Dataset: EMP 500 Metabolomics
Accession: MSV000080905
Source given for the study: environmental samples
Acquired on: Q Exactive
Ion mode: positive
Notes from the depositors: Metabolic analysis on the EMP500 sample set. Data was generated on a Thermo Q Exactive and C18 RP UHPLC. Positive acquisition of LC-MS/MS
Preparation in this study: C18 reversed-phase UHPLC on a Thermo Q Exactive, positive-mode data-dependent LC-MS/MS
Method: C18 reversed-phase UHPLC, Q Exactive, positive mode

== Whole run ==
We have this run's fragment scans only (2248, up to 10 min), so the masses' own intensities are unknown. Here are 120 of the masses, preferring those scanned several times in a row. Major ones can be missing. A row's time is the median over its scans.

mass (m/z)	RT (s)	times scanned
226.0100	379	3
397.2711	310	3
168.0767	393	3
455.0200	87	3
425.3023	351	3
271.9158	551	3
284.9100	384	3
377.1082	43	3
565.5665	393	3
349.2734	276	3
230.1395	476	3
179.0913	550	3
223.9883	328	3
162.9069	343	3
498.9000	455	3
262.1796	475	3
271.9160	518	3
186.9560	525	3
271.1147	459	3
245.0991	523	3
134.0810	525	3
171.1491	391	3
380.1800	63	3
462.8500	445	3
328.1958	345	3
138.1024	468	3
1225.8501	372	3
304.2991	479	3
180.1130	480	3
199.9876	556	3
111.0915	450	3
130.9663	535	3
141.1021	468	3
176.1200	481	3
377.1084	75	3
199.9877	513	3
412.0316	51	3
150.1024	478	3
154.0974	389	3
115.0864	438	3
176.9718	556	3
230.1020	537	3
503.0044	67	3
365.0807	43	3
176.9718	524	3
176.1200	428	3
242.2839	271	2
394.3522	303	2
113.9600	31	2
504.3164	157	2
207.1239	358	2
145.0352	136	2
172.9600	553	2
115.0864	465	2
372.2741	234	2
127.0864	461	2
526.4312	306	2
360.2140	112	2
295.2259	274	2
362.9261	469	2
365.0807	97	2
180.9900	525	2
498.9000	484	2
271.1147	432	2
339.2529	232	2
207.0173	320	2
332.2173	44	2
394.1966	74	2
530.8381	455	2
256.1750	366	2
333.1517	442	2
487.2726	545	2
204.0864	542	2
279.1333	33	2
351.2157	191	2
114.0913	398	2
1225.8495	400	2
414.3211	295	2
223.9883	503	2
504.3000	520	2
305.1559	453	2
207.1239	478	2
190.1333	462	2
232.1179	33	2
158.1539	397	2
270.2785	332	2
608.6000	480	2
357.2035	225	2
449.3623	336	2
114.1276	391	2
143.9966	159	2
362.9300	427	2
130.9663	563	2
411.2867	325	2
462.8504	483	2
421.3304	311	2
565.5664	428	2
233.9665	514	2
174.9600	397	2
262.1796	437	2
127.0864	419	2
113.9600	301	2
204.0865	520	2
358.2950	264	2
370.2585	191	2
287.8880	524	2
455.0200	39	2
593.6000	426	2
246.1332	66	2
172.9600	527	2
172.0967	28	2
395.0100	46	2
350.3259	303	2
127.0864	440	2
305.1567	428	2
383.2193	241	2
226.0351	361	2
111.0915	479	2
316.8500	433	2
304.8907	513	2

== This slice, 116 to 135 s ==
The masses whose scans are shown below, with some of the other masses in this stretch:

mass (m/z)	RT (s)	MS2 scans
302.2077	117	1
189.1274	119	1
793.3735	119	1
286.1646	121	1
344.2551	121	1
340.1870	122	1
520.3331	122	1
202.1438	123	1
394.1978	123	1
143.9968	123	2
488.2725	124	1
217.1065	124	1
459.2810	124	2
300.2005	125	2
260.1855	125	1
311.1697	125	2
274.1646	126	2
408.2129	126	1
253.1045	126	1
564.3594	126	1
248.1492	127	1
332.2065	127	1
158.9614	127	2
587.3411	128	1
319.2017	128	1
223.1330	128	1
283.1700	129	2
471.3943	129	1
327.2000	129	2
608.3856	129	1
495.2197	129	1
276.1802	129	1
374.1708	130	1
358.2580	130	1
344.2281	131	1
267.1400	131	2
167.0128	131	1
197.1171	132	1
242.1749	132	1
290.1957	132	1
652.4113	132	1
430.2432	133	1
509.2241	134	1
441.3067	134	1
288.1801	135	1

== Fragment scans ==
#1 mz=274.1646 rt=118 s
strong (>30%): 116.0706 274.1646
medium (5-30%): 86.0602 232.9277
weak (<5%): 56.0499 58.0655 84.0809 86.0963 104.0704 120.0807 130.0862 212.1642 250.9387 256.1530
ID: Likely formula C13H23NO5 ([M+H]+, ion C13H24NO5+). This scan alone may not settle the call.

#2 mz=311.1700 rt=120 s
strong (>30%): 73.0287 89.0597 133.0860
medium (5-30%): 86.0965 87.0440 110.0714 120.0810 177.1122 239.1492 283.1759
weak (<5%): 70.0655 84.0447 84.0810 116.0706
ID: Precursor loses CO to 283.1759. Low-mass fragments fit 120.0810 C8H10N+, 89.0597 C4H9O2+, 87.0440 C4H7O2+, 86.0965 C5H12N+, 73.0287 C3H5O2+. Ranked ion formulas (unconfirmed): C14H23N4O4+, score 0.18.

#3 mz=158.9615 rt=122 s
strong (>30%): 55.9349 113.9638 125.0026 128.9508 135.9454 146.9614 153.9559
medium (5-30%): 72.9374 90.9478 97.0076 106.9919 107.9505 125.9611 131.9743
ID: Likely salt cluster ion.

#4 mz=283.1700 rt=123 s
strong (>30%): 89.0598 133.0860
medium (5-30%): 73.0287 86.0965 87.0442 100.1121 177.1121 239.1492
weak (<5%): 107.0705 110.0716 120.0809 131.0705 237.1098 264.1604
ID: Low-mass fragments fit 100.1121 C6H14N+, 89.0598 C4H9O2+, 87.0442 C4H7O2+, 86.0965 C5H12N+, 73.0287 C3H5O2+.

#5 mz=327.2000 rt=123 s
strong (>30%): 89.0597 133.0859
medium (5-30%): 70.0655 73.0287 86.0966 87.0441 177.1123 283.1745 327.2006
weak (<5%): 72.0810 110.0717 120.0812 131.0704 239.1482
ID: Low-mass fragments fit 89.0597 C4H9O2+, 87.0441 C4H7O2+, 86.0966 C5H12N+, 73.0287 C3H5O2+, 70.0655 C4H8N+.

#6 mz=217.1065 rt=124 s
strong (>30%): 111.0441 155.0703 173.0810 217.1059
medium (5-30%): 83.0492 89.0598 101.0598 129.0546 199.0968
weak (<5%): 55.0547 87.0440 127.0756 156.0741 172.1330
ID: Precursor loses H2O to 199.0968. Assigned product ions: 173.0810 C8H13O4+, 155.0703 C8H11O3+, 111.0441 C6H7O2+. Tentatively Lactone G (AA-DEG), O=C1CCCCC(=O)OCCOCCO1 (C10H16O5, [M+H]+).
Chance of each structure for C10H16O5 [M+H]+: 0.63 Lactone G (AA-DEG), O=C1CCCCC(=O)OCCOCCO1; 0.37 something else

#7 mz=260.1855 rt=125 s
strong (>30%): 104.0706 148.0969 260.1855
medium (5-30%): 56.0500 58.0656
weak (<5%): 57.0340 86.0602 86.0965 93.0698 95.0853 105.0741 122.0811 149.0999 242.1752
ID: Assigned ions: 148.0969 C6H14NO3+, 104.0706 C4H10NO2+. Ion formula C13H26NO4+; adduct and structure open.

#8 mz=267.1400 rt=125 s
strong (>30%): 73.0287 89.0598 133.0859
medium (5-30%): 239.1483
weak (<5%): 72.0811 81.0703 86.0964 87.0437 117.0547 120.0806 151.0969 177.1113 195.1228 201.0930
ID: Low-mass fragments fit 89.0598 C4H9O2+, 73.0287 C3H5O2+.

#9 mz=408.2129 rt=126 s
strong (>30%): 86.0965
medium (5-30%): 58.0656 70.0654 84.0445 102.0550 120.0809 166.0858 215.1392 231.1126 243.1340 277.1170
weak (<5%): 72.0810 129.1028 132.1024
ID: Fragment formulas: 243.1340 C11H19N2O4+, 215.1392 C10H19N2O3+, 120.0809 C8H10N+, 86.0965 C5H12N+. Tentatively Ile-Glu-Phe, CCC(C)C(N)C(=O)NC(CCC(=O)O)C(=O)NC(Cc1ccccc1)C(=O)O or a related isomer (C20H29N3O6, [M+H]+).
Chance of each structure for C20H29N3O6 [M+H]+: 0.34 Ile-Glu-Phe, CCC(C)C(N)C(=O)NC(CCC(=O)O)C(=O)NC(Cc1ccccc1)C(=O)O; 0.09 Leu-Glu-Phe, CC(C)CC(N)C(=O)NC(CCC(=O)O)C(=O)NC(Cc1ccccc1)C(=O)O; 0.04 Glu-Ile-Phe, CCC(C)C(NC(=O)C(N)CCC(=O)O)C(=O)NC(Cc1ccccc1)C(=O)O; 0.53 something else

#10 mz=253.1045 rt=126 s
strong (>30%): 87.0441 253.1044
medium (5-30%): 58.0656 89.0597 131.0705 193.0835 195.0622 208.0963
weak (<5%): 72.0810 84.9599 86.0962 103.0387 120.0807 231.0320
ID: Precursor loses C2H4O2 to 193.0835. Ion formula probably C11H18NaO5+. This scan alone may not settle the call.

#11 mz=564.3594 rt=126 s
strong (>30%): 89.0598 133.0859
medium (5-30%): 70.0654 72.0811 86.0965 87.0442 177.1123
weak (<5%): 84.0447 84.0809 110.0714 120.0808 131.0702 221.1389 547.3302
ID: Fragments: 177.1123 C8H17O4+, 133.0859 C6H13O3+, 89.0598 C4H9O2+, 87.0442 C4H7O2+. Ion formula C24H54NO13+; adduct and structure open. Class: Organooxygen compounds.

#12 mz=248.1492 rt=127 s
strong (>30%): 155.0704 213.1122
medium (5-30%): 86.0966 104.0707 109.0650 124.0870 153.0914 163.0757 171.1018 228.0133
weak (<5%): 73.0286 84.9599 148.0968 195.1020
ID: Fragment formulas: 213.1122 C11H17O4+, 163.0757 C10H11O2+, 155.0704 C8H11O3+, 109.0650 C7H9O+. Likely formula C11H18O5 ([M+NH4]+, ion C11H22NO5+).

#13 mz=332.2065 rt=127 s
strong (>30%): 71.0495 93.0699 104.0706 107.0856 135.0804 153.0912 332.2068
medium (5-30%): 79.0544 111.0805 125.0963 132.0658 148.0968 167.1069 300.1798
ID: Precursor loses CH4O to 300.1798. Assigned ions: 153.0912 C9H13O2+, 135.0804 C9H11O+, 93.0699 C7H9+. Ion formula probably C16H30NO6+.

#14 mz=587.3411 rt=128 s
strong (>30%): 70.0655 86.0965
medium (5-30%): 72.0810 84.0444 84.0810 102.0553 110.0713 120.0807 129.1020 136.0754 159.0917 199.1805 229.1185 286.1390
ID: Low-mass fragments fit 120.0807 C8H10N+, 86.0965 C5H12N+, 84.0810 C5H10N+, 72.0810 C4H10N+, 70.0655 C4H8N+.

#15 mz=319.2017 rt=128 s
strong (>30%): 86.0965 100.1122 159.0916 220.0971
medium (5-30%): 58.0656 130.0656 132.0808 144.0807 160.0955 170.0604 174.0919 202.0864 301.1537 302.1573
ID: Low-mass fragments fit 159.0916 C10H11N2+, 144.0807 C10H10N+, 132.0808 C9H10N+, 100.1122 C6H14N+, 86.0965 C5H12N+. Ranked ion formulas (unconfirmed): C18H27N2O3+, score 0.30.

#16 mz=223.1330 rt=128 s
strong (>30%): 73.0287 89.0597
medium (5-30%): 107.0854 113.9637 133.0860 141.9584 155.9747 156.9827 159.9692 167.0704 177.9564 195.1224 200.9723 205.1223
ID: Precursor loses H2O to 205.1223, C4H8 to 167.0704. Assigned ions: 167.0704 C9H11O3+, 73.0287 C3H5O2+. Likely formula C13H18O3 ([M+H]+, ion C13H19O3+).

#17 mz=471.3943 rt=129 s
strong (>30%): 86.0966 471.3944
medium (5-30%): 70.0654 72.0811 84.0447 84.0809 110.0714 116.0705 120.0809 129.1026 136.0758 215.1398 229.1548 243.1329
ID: Ion formula probably C30H51N2O2+.
Chance of each structure for C30H50N2O2 [M+H]+: 0.23 Petrosin, CC1CN2CCCC3CCCCCC4C(=O)C(C)CN5CCCC(CCCCCC(C1=O)C32)C45; 0.77 something else

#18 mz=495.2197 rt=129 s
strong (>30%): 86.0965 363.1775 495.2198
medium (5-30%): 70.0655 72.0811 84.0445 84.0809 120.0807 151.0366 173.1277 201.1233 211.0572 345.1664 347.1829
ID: Precursor loses C5H8O4 to 363.1775. Low-mass fragments fit 120.0807 C8H10N+, 86.0965 C5H12N+, 84.0809 C5H10N+, 72.0811 C4H10N+, 70.0655 C4H8N+.

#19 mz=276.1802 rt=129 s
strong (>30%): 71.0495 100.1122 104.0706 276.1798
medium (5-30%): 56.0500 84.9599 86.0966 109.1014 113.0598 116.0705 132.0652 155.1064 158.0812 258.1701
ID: Fragment formulas: 116.0705 C5H10NO2+, 113.0598 C6H9O2+, 104.0706 C4H10NO2+, 100.1122 C6H14N+, 86.0966 C5H12N+, 71.0495 C4H7O+. Ion formula probably C13H26NO5+.

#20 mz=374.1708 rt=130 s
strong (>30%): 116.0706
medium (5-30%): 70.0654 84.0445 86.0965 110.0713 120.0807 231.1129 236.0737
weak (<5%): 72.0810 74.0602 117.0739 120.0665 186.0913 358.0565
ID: Peaks explained: 120.0807 C8H10N+, 116.0706 C5H10NO2+, 70.0654 C4H8N+. Tentatively O=C1CCC(C(=O)NC(Cc2ccccc2)C(=O)N2CCCC2C(=O)O)N1 or a related isomer (C19H23N3O5, [M+H]+).

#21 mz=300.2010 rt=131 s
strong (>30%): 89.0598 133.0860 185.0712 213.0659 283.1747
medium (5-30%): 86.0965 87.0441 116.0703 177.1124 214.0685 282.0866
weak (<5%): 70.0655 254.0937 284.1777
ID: Precursor loses NH3 to 283.1747. Fragments: 283.1747 C12H27O7+, 133.0860 C6H13O3+, 89.0598 C4H9O2+, 87.0441 C4H7O2+. Tentatively Hexaethylene glycol, OCCOCCOCCOCCOCCOCCO (C12H26O7, [M+NH4]+).
Chance of each structure for C12H26O7 [M+NH4]+: 0.58 Hexaethylene glycol, OCCOCCOCCOCCOCCOCCO; 0.42 something else

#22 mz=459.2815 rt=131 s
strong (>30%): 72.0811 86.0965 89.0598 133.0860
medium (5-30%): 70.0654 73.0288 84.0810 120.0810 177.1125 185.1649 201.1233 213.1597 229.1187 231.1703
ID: Low-mass fragments fit 133.0860 C6H13O3+, 89.0598 C4H9O2+, 86.0965 C5H12N+, 72.0811 C4H10N+, 70.0654 C4H8N+.

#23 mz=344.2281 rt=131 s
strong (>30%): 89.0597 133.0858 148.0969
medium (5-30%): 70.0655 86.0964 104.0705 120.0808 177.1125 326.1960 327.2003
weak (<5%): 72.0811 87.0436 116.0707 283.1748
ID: Peaks explained: 327.2003 C14H31O8+, 177.1125 C8H17O4+, 133.0858 C6H13O3+, 89.0597 C4H9O2+. Ion formula C14H34NO8+; adduct and structure open. Class: Organooxygen compounds.

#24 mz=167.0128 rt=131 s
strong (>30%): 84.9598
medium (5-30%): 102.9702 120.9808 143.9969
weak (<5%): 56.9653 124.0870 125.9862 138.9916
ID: Likely inorganic or metal-containing ion.

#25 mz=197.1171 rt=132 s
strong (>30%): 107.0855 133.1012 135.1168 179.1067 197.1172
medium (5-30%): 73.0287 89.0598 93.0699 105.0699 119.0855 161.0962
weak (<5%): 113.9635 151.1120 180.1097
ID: Neutral losses: H2O (water) to 179.1067. [M+H]+ of Loliolide (C11H16O3); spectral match. CC1(C)CC(O)CC2(C)OC(=O)C=C12 Isomers are not excluded. Compound class: Benzofurans.

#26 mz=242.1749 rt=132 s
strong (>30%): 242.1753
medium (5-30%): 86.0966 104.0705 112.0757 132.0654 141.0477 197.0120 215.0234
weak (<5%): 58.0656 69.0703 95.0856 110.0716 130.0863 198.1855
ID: Precursor loses CO2 to 198.1855. Ion formula probably C13H24NO3+. This scan alone may not settle the call.

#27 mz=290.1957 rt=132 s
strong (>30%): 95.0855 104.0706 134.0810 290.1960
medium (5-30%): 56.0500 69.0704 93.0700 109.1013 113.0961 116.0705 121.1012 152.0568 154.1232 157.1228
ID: Ion formula probably C14H28NO5+. This scan alone may not settle the call.

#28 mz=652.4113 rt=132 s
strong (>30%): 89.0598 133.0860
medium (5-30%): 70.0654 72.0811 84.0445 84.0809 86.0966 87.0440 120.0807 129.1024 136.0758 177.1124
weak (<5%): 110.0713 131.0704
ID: Fragment formulas: 177.1124 C8H17O4+, 133.0860 C6H13O3+, 89.0598 C4H9O2+. Ion formula probably C28H62NO15+. Class: Organooxygen compounds.

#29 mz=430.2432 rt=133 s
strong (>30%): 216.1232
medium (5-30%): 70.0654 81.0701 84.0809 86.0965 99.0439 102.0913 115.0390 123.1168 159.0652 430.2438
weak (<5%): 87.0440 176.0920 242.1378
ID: Assigned ions: 216.1232 C10H18NO4+, 159.0652 C7H11O4+. [M+H]+ of C21H35NO8, probably COC(=O)CCC(=O)OCCN1C(C)(C)CC(OC(=O)CCC(=O)OC)CC1(C)C. Class: Carboxylic acids and derivatives.
Chance of each structure for C21H35NO8 [M+H]+: 0.77 COC(=O)CCC(=O)OCCN1C(C)(C)CC(OC(=O)CCC(=O)OC)CC1(C)C; 0.23 something else

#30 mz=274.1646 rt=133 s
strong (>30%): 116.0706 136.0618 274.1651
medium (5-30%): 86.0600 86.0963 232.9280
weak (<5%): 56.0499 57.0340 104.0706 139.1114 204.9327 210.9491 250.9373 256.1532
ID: Likely formula C13H23NO5 ([M+H]+, ion C13H24NO5+). This scan alone may not settle the call.

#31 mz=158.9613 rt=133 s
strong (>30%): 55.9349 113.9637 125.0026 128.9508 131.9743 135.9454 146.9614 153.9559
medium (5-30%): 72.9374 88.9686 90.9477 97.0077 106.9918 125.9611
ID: Likely salt cluster ion.

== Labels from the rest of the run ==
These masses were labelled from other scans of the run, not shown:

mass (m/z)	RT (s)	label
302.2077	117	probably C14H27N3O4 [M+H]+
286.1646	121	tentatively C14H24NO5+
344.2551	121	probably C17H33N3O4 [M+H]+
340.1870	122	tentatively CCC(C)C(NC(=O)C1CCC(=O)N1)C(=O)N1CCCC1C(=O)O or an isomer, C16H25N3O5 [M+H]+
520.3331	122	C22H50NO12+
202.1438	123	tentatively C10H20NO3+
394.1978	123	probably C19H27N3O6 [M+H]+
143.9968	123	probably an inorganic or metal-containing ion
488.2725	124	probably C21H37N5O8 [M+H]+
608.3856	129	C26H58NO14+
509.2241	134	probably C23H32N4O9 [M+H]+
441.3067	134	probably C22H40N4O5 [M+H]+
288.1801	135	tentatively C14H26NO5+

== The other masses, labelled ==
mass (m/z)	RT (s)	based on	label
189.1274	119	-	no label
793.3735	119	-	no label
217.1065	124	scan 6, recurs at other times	tentatively Lactone G (AA-DEG), C10H16O5 [M+H]+, usually a lab contaminant (perhaps background, or a peak's tail)
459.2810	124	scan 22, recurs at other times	no label (perhaps background, or a peak's tail)
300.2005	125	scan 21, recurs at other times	tentatively Hexaethylene glycol, C12H26O7 [M+NH4]+, usually a lab contaminant (perhaps background, or a peak's tail)
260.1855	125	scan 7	C13H26NO4+
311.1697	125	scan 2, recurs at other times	no label (perhaps background, or a peak's tail)
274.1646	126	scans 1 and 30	probably C13H23NO5 [M+H]+
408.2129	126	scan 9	tentatively Ile-Glu-Phe or an isomer, C20H29N3O6 [M+H]+
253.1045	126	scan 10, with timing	probably [M+Na]+ of the molecule that gives 248.1492 (C11H18O5)
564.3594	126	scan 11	C24H54NO13+
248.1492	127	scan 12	probably C11H18O5 [M+NH4]+
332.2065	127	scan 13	tentatively C16H30NO6+
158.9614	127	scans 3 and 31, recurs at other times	probably a salt cluster ion (perhaps background, or a peak's tail)
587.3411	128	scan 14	no label
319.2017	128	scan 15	no label
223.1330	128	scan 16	probably C13H18O3 [M+H]+
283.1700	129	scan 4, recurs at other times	no label (perhaps background, or a peak's tail)
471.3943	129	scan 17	tentatively C30H51N2O2+
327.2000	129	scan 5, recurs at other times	no label (perhaps background, or a peak's tail)
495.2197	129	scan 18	no label
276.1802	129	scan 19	tentatively C13H26NO5+
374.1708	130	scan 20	tentatively O=C1CCC(C(=O)NC(Cc2ccccc2)C(=O)N2CCCC2C(=O)O)N1 or an isomer, C19H23N3O5 [M+H]+
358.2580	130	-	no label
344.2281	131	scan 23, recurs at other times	C14H34NO8+ (perhaps background, or a peak's tail)
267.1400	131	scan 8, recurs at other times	no label (perhaps background, or a peak's tail)
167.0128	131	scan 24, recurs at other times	probably an inorganic or metal-containing ion (perhaps background, or a peak's tail)
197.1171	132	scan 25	putatively Loliolide, C11H16O3 [M+H]+
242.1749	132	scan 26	tentatively C13H24NO3+
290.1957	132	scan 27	tentatively C14H28NO5+
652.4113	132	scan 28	tentatively C28H62NO15+
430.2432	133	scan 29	likely COC(=O)CCC(=O)OCCN1C(C)(C)CC(OC(=O)CCC(=O)OC)CC1(C)C, C21H35NO8 [M+H]+, usually a lab contaminant

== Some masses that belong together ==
- At 127 s, 2 masses probably come from one molecule, C11H18O5: 248.1492 [M+NH4]+ and 253.1045 [M+Na]+.